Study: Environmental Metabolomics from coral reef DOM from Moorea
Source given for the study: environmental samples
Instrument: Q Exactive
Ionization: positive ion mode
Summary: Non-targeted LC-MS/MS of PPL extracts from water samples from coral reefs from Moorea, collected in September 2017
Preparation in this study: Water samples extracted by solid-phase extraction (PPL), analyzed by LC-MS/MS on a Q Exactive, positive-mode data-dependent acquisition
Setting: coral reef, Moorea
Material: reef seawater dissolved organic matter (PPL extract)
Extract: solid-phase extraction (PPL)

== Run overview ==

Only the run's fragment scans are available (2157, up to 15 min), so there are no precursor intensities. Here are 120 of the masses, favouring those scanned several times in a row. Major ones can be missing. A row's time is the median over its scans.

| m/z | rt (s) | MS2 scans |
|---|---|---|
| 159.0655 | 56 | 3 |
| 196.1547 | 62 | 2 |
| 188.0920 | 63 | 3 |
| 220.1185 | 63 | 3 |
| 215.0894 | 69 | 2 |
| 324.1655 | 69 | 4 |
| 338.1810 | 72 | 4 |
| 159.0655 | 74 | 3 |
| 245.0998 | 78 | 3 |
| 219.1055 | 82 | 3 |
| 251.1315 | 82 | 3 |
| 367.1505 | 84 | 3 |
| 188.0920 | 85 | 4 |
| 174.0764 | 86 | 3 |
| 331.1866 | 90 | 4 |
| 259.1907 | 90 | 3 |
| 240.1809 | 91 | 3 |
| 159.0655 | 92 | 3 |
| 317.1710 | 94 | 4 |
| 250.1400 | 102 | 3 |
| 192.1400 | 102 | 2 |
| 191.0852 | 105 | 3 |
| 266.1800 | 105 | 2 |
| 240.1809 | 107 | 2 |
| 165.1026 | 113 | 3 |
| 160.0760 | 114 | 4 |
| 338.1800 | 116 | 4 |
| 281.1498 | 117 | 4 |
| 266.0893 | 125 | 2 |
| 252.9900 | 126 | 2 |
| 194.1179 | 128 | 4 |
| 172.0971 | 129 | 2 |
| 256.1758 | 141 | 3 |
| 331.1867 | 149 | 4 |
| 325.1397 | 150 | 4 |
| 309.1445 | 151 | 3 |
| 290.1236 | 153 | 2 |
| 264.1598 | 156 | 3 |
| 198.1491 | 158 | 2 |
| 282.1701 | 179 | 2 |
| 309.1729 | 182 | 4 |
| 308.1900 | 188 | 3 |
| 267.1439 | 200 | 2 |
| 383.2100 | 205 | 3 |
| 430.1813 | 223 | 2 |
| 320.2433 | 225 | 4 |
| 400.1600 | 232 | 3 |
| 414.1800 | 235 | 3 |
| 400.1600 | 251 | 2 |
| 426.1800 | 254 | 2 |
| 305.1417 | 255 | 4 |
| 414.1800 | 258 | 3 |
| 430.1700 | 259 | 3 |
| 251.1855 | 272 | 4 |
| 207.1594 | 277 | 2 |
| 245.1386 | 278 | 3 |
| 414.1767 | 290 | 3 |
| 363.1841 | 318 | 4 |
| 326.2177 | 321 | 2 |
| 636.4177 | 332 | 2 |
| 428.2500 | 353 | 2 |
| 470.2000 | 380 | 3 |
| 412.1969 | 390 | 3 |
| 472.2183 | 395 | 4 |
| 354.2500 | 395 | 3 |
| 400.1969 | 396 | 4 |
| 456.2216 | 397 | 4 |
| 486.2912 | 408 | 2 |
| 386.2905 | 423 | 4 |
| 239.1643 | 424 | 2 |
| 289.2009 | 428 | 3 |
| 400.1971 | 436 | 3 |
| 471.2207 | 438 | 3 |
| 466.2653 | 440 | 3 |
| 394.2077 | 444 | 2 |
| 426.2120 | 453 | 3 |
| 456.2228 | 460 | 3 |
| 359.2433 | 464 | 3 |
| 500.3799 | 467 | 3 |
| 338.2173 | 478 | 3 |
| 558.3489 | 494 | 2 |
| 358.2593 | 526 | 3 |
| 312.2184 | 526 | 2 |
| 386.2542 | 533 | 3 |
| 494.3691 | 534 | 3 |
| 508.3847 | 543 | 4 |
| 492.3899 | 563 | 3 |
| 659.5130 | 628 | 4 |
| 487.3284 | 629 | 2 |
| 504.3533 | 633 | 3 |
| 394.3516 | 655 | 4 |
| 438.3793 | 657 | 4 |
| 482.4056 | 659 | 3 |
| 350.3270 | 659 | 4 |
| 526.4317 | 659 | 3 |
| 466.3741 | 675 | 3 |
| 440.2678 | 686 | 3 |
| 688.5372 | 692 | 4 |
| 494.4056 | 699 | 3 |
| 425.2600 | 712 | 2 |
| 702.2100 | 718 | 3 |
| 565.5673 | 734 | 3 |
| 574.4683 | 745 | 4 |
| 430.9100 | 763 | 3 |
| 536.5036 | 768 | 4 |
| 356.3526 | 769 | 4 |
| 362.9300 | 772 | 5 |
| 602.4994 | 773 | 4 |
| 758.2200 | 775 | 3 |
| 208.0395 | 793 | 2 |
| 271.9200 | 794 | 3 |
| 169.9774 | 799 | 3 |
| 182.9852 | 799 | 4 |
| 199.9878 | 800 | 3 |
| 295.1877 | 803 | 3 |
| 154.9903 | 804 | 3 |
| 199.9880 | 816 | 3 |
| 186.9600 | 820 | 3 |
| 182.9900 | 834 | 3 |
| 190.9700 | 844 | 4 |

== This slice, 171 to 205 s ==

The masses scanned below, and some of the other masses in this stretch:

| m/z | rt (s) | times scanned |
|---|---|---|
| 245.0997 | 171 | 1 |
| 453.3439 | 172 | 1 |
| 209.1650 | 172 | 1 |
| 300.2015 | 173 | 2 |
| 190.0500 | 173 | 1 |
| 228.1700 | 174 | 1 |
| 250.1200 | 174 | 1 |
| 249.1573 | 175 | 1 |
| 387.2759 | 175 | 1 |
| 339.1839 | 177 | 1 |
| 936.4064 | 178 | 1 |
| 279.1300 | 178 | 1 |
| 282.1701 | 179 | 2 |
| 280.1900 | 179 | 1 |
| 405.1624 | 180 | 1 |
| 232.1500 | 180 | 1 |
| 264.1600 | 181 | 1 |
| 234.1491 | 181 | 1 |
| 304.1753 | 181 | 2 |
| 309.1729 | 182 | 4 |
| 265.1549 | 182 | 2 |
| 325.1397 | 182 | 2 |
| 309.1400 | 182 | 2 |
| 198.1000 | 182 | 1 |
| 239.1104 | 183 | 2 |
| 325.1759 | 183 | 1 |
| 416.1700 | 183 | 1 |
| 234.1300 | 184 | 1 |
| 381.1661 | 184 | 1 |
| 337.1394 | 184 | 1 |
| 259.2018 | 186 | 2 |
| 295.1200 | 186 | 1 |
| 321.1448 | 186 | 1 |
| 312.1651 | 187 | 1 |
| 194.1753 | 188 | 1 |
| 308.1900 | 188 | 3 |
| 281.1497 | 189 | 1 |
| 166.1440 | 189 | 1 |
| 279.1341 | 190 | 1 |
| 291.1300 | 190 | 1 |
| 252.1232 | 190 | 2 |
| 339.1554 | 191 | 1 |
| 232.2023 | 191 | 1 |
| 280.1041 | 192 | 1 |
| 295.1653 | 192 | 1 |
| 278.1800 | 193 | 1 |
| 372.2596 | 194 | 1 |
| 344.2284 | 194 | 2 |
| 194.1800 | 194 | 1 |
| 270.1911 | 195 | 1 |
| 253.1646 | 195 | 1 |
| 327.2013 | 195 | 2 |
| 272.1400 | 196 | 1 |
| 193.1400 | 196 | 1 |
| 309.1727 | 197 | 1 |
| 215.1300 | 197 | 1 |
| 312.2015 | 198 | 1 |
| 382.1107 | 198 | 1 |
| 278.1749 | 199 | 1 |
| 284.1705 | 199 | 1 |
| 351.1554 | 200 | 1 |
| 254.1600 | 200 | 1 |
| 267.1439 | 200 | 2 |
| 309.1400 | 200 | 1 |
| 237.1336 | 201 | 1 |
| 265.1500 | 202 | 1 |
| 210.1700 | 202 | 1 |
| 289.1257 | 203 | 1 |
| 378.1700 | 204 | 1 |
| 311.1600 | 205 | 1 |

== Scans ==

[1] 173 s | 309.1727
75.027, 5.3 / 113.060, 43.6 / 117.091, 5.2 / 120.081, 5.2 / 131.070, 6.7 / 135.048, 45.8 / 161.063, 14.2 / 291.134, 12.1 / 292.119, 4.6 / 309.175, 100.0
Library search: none. No formula scored well. Small ions: 131.070 C6H11O3+, 120.081 C8H10N+, 117.091 C6H13O2+.

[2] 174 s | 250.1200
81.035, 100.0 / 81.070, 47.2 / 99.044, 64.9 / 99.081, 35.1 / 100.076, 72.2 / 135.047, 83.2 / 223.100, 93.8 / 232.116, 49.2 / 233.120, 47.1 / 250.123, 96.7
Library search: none. No formula scored well. Small ions: 100.076 C5H10NO+, 99.081 C6H11O+, 99.044 C5H7O2+, 81.070 C6H9+.

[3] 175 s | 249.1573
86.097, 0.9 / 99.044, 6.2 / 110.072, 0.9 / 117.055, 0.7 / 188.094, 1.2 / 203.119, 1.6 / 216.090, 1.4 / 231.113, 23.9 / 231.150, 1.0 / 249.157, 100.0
Composition C12H22N2NaO2+; not identified further. This ion alone may not settle the call.

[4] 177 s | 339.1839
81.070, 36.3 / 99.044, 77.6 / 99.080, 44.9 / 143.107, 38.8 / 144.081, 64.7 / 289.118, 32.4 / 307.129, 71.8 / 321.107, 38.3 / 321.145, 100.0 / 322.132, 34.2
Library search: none. No formula scored well. Small ions: 144.081 C10H10N+, 143.107 C8H15O2+, 99.080 C6H11O+, 99.044 C5H7O2+, 81.070 C6H9+.

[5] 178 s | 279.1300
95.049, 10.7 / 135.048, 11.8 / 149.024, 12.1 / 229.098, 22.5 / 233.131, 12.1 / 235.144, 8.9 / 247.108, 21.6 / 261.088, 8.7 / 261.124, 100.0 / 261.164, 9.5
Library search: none. No formula scored well. Small ions: 95.049 C6H7O+.

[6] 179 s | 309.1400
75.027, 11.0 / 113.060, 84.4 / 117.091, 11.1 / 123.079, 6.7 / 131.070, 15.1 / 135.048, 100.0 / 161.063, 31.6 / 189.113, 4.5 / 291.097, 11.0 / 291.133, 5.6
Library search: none. No formula scored well.

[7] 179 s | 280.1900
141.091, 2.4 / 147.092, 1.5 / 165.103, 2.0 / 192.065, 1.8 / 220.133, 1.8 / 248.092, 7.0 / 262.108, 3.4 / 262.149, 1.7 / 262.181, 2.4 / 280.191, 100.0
Best ion formula, uncertain: C16H26NO3+.

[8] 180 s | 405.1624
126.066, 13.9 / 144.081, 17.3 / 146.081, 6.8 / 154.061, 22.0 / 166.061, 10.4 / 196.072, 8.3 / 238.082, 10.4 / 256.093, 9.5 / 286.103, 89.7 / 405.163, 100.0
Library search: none. Candidate ion formulas, none certain: C15H25N4O9+, score 0.49. Small ions: 154.061 C6H8N3O2+, 146.081 C6H12NO3+, 144.081 C10H10N+, 126.066 C5H8N3O+.

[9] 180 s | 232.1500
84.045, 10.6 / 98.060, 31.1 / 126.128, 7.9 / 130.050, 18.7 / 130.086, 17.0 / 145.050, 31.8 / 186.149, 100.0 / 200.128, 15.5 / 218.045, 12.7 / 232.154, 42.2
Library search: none. No formula scored well.

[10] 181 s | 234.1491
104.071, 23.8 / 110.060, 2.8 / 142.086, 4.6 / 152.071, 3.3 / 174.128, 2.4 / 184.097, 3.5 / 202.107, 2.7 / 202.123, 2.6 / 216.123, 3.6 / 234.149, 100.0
Best ion formula, uncertain: C14H20NO2+.
Peaks:
  234.149 = C14H20NO2+ precursor
  202.123 = C13H16NO+ loss of CH4O
  174.128 = C12H16N+ loss of C2H4O2
  152.071 = C8H10NO2+ loss of C6H10
  142.086 = C7H12NO2+ loss of C7H8
  110.060 = C6H8NO+ loss of C8H12O
  104.071 = C4H10NO2+ loss of C10H10

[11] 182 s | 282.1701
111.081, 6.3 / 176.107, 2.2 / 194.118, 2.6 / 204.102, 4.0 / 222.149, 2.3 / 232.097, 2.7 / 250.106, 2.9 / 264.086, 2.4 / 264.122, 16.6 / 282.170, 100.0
Best ion formula, uncertain: C15H24NO4+.

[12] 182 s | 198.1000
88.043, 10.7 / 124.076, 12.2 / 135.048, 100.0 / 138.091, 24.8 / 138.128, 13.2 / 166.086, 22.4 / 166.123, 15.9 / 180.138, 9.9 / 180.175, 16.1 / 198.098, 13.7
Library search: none. No formula scored well. Small ions: 138.091 C8H12NO+, 124.076 C7H10NO+.

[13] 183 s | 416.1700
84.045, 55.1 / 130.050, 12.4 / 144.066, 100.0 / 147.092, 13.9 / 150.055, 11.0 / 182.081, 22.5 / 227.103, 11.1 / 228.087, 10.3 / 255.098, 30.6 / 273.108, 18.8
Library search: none. No formula scored well. Small ions: 147.092 C9H11N2+, 144.066 C6H10NO3+, 130.050 C5H8NO3+, 84.045 C4H6NO+.

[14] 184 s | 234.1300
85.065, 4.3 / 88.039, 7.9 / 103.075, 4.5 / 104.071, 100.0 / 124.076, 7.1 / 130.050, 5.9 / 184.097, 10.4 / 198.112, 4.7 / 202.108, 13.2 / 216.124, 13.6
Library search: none. No formula scored well.

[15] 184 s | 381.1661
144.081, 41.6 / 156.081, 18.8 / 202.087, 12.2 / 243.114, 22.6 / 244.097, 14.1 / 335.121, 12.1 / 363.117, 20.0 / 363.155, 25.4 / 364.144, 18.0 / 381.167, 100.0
Likely formula C18H24N2O7 ([M+H]+, ion C18H25N2O7+).
Peaks:
  381.167 = C18H25N2O7+ precursor
  363.155 = C18H23N2O6+ loss of H2O
  244.097 = C14H14NO3+ loss of C4H11NO4
  202.087 = C12H12NO2+ loss of C6H13NO5
  156.081 = C11H10N+
  144.081 = C10H10N+

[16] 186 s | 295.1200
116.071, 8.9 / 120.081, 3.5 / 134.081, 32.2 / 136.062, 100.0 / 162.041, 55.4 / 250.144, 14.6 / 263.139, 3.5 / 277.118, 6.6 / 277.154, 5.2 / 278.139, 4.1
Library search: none. No formula scored well. Small ions: 136.062 C5H6N5+, 116.071 C5H10NO2+.

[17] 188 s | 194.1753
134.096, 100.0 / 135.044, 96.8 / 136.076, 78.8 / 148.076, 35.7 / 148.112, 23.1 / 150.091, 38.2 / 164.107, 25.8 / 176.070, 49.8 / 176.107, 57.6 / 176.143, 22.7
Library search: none. No formula scored well.

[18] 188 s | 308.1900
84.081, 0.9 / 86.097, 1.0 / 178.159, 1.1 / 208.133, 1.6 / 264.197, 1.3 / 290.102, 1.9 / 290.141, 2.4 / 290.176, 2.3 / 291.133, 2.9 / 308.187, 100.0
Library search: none. No formula scored well. Small ions: 86.097 C5H12N+, 84.081 C5H10N+.

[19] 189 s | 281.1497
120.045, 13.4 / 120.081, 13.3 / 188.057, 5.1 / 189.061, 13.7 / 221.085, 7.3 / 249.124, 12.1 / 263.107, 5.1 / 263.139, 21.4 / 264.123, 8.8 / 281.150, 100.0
Likely formula C14H20N2O4 ([M+H]+, ion C14H21N2O4+).
Peaks:
  281.150 = C14H21N2O4+ precursor
  264.123 = C14H18NO4+ loss of NH3
  263.139 = C14H19N2O3+ loss of H2O
  249.124 = C13H17N2O3+ loss of CH4O
  120.081 = C8H10N+ loss of C6H11NO4
  120.045 = C7H6NO+ loss of C7H15NO3

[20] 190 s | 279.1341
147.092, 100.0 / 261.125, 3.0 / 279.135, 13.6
[M+H]+ of C14H18N2O4, probably alpha-ribazole, Cc1cc2ncn(C3OC(CO)C(O)C3O)c2cc1C. Class: Nucleoside and nucleotide analogues.
Chance of each structure for C14H18N2O4 [M+H]+:
  alpha-ribazole, Cc1cc2ncn(C3OC(CO)C(O)C3O)c2cc1C 0.79
  something else 0.21
Peaks:
  279.135 = C14H19N2O4+ precursor
  147.092 = C9H11N2+ loss of C5H8O4

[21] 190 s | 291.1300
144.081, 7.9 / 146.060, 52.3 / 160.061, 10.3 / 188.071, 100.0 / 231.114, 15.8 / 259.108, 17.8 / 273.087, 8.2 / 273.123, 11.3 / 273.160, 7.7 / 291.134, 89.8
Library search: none. No formula scored well. Small ions: 160.061 C6H10NO4+.

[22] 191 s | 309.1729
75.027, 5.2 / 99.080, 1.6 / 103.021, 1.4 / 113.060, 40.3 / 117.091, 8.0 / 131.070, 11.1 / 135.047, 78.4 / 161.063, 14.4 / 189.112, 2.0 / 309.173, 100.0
Best ion formula, uncertain: C14H29O5S+.
Peaks:
  309.173 = C14H29O5S+ precursor
  161.063 = C7H13O2S+ loss of C7H16O3
  135.047 = C5H11O2S+ loss of C9H18O3
  131.070 = C6H11O3+ loss of C8H18O2S
  117.091 = C6H13O2+ loss of C8H16O3S
  113.060 = C6H9O2+
  75.027 = C3H7S+

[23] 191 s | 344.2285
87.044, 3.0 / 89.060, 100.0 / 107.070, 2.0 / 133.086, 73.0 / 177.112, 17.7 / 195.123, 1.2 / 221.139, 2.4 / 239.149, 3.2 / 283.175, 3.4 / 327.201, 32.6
Best structure, with high confidence: heptaethylene glycol, OCCOCCOCCOCCOCCOCCOCCO (C14H30O8, [M+NH4]+). Class: Organooxygen compounds.
Chance of each structure for C14H30O8 [M+NH4]+:
  heptaethylene glycol, OCCOCCOCCOCCOCCOCCOCCO 0.96
  something else 0.04
Peaks:
  327.201 = C14H31O8+ loss of NH3
  177.112 = C8H17O4+
  133.086 = C6H13O3+
  89.060 = C4H9O2+

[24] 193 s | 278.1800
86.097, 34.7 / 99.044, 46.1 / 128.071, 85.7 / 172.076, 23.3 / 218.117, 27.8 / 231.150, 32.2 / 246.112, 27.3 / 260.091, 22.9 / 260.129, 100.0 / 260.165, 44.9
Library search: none. No formula scored well. Small ions: 86.097 C5H12N+.

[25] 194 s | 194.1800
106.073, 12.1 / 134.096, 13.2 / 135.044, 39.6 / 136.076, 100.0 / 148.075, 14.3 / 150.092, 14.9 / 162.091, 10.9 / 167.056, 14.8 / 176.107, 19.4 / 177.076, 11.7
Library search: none. No formula scored well.

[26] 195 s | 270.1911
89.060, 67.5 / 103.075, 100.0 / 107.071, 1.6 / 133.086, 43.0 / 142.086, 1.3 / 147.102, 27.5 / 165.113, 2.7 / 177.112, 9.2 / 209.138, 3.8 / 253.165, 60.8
Best structure, with high confidence: 2,5,8,11,14-Pentaoxahexadecan-16-ol, COCCOCCOCCOCCOCCO (C11H24O6, [M+NH4]+). Class: Organooxygen compounds.
Chance of each structure for C11H24O6 [M+NH4]+:
  2,5,8,11,14-Pentaoxahexadecan-16-ol, COCCOCCOCCOCCOCCO 0.95
  something else 0.05
Peaks:
  253.165 = C11H25O6+ loss of NH3
  177.112 = C8H17O4+
  147.102 = C7H15O3+
  133.086 = C6H13O3+
  103.075 = C5H11O2+
  89.060 = C4H9O2+

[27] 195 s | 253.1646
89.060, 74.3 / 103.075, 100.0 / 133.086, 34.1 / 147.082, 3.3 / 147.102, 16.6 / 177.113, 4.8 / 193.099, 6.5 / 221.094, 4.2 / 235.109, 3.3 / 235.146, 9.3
Comes out with scan 26, and the two masses fit one molecule, C11H24O6, as [M+NH4]+ there and [M+H]+ here. Going by this scan only: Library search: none. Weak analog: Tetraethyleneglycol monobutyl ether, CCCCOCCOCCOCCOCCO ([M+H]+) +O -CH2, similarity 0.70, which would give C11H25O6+. Candidate ion formulas, none certain: C11H25O6+, score 0.70. The first would be C11H24O6 as [M+H]+. If C11H25O6+: fragments: 177.113 C8H17O4+, 147.102 C7H15O3+, 133.086 C6H13O3+, 103.075 C5H11O2+, 89.060 C4H9O2+.

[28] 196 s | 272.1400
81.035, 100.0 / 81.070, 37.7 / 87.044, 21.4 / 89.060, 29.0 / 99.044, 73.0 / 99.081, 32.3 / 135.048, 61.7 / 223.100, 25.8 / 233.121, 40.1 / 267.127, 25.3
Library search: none. No formula scored well. Small ions: 99.081 C6H11O+, 99.044 C5H7O2+, 89.060 C4H9O2+, 87.044 C4H7O2+, 81.070 C6H9+.

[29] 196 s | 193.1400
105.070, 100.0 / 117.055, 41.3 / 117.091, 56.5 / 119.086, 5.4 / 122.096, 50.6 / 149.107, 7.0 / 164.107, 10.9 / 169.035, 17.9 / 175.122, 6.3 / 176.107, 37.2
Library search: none. No formula scored well.

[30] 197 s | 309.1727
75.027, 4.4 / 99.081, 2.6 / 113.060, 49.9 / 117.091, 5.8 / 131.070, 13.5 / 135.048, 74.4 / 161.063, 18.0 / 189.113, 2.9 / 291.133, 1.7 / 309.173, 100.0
Best ion formula, uncertain: C14H29O5S+.
Peaks:
  309.173 = C14H29O5S+ precursor
  161.063 = C7H13O2S+ loss of C7H16O3
  135.048 = C5H11O2S+ loss of C9H18O3
  131.070 = C6H11O3+ loss of C8H18O2S
  117.091 = C6H13O2+ loss of C8H16O3S
  113.060 = C6H9O2+
  75.027 = C3H7S+

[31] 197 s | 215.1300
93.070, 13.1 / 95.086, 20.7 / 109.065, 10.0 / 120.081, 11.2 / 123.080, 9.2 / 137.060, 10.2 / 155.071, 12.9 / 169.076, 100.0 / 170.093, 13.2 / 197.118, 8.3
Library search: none. Candidate ion formulas, none certain: C12H15N4+, score 0.51. The first would be C12H14N4 as [M+H]+. If C12H15N4+: assigned product ions: 169.076 C11H9N2+, 120.081 C8H10N+, 95.086 C7H11+, 93.070 C7H9+.

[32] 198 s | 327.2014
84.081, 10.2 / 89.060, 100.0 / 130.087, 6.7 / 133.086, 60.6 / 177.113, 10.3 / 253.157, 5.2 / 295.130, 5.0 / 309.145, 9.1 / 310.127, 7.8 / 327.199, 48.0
Appears at about the same time as scan 23, and the two masses fit one molecule, C14H30O8, as [M+NH4]+ there and [M+H]+ here. Without that clue: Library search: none. No formula scored well. Small ions: 133.086 C6H13O3+, 130.087 C6H12NO2+, 89.060 C4H9O2+, 84.081 C5H10N+.

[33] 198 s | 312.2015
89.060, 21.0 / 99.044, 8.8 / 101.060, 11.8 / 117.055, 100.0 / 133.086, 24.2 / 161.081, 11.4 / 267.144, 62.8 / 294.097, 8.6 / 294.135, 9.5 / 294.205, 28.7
Likely formula C13H26O7 ([M+NH4]+, ion C13H30NO7+).
Peaks:
  267.144 = C11H23O7+ loss of C2H7N
  161.081 = C7H13O4+
  133.086 = C6H13O3+ loss of C7H17NO4
  117.055 = C5H9O3+
  101.060 = C5H9O2+
  99.044 = C5H7O2+
  89.060 = C4H9O2+

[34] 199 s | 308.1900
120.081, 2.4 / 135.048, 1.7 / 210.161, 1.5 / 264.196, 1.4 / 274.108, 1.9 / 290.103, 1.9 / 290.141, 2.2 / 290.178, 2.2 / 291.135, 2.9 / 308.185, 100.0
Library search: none. No formula scored well. Small ions: 120.081 C8H10N+.

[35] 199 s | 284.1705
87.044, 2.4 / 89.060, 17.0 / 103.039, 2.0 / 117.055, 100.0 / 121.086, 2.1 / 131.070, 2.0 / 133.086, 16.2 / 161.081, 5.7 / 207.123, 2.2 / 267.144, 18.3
[M+NH4]+ of C11H22O7; best candidate, uncertain: COC(=O)COCCOCCOCCOCCO. Class: Carboxylic acids and derivatives.
Chance of each structure for C11H22O7 [M+NH4]+:
  COC(=O)COCCOCCOCCOCCO 0.69
  something else 0.31
Peaks:
  267.144 = C11H23O7+ loss of NH3
  133.086 = C6H13O3+ loss of C5H13NO4
  117.055 = C5H9O3+
  89.060 = C4H9O2+ loss of C7H17NO5

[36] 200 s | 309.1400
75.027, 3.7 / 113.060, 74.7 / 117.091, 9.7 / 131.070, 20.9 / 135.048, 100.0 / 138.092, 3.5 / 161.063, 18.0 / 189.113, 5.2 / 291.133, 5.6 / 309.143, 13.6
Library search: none. No formula scored well.

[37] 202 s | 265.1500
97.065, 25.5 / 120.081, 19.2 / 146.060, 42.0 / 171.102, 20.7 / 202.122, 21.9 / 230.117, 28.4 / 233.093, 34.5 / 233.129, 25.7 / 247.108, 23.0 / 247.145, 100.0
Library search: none. No formula scored well. Small ions: 120.081 C8H10N+.

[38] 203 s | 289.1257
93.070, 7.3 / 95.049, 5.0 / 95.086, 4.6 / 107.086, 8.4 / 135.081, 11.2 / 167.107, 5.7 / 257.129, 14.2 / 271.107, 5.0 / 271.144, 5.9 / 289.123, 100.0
Appears at about the same time as scan 35, and the two masses fit one molecule, C11H22O7, as [M+NH4]+ there and [M+Na]+ here. Without that clue: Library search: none. No formula scored well. Small ions: 135.081 C9H11O+, 107.086 C8H11+, 95.086 C7H11+, 95.049 C6H7O+, 93.070 C7H9+.

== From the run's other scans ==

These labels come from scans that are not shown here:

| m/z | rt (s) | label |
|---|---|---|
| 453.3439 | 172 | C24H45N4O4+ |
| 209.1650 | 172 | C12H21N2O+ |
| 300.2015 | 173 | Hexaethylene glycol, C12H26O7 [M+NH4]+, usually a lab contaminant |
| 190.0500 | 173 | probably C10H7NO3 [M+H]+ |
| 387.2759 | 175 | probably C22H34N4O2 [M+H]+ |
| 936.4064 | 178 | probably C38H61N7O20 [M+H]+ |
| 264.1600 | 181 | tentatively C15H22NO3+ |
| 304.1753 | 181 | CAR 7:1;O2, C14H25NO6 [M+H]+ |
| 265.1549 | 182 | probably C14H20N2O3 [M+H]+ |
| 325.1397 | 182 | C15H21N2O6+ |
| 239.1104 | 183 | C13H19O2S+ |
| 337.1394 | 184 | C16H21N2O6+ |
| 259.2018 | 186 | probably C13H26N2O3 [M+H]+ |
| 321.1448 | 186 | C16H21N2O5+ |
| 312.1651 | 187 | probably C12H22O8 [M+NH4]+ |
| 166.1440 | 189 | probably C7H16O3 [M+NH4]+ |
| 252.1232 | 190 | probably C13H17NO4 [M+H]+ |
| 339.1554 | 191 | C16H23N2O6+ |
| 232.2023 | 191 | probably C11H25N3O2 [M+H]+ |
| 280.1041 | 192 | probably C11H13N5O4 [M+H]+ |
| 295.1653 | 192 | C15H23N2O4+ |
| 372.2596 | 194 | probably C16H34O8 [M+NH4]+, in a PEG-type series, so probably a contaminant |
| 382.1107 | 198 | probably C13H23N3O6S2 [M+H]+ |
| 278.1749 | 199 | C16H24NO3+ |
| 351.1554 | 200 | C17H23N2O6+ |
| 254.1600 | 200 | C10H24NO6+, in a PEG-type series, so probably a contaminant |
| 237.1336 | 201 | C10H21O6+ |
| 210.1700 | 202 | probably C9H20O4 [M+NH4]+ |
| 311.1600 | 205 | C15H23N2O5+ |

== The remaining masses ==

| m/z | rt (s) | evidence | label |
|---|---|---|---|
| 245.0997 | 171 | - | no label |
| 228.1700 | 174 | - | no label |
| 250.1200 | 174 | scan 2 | no label |
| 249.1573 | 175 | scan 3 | probably C12H22N2NaO2+ |
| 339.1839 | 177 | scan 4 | no label |
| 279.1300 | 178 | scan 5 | no label |
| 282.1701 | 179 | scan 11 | tentatively C15H24NO4+ |
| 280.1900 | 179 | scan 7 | tentatively C16H26NO3+ |
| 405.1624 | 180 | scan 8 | no label |
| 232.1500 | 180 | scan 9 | no label |
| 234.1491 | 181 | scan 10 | tentatively C14H20NO2+ |
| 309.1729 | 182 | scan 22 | tentatively C14H29O5S+ |
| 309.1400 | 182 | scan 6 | no label |
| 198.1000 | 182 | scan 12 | no label |
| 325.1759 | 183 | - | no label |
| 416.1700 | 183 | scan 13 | no label |
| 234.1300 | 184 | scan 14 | no label |
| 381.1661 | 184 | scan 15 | probably C18H24N2O7 [M+H]+ |
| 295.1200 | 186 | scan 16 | no label |
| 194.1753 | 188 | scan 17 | no label |
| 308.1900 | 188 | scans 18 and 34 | no label |
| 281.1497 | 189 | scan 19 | probably C14H20N2O4 [M+H]+ |
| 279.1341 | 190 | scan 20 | likely alpha-ribazole, C14H18N2O4 [M+H]+ |
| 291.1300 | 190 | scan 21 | no label |
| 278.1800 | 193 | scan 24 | no label |
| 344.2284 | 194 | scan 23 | heptaethylene glycol, C14H30O8 [M+NH4]+, usually a lab contaminant |
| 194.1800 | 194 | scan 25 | no label |
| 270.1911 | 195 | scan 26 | 2,5,8,11,14-Pentaoxahexadecan-16-ol, C11H24O6 [M+NH4]+, usually a lab contaminant |
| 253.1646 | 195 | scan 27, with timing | probably [M+H]+ of the molecule that gives 270.1911 (2,5,8,11,14-Pentaoxahexadecan-16-ol), usually a lab contaminant |
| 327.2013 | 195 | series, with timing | probably [M+H]+ of the molecule that gives 344.2284 (heptaethylene glycol), usually a lab contaminant |
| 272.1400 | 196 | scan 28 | no label |
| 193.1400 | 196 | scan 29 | no label |
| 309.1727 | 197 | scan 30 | tentatively C14H29O5S+ |
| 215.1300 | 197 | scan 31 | no label |
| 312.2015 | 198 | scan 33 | probably C13H26O7 [M+NH4]+, in a PEG-type series, so probably a contaminant |
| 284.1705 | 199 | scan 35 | tentatively COC(=O)COCCOCCOCCOCCO, C11H22O7 [M+NH4]+, usually a lab contaminant |
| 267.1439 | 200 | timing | probably [M+H]+ of the molecule that gives 284.1705 (tentatively COC(=O)COCCOCCOCCOCCO), usually a lab contaminant |
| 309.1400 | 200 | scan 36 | no label |
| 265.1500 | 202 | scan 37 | no label |
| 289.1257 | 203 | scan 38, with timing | probably [M+Na]+ of the molecule that gives 284.1705 (tentatively COC(=O)COCCOCCOCCOCCO), usually a lab contaminant |
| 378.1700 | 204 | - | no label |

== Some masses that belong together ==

- At 194 s, 2 masses probably come from one molecule, heptaethylene glycol (C14H30O8), usually a lab contaminant: 344.2284 [M+NH4]+ and 327.2013 [M+H]+.
- At 195 s, 2 masses probably come from one molecule, 2,5,8,11,14-Pentaoxahexadecan-16-ol (C11H24O6), usually a lab contaminant: 270.1911 [M+NH4]+ and 253.1646 [M+H]+.
- At 199 s, 3 masses probably come from one molecule, tentatively COC(=O)COCCOCCOCCOCCO (C11H22O7), usually a lab contaminant: 284.1705 [M+NH4]+, 267.1439 [M+H]+ and 289.1257 [M+Na]+.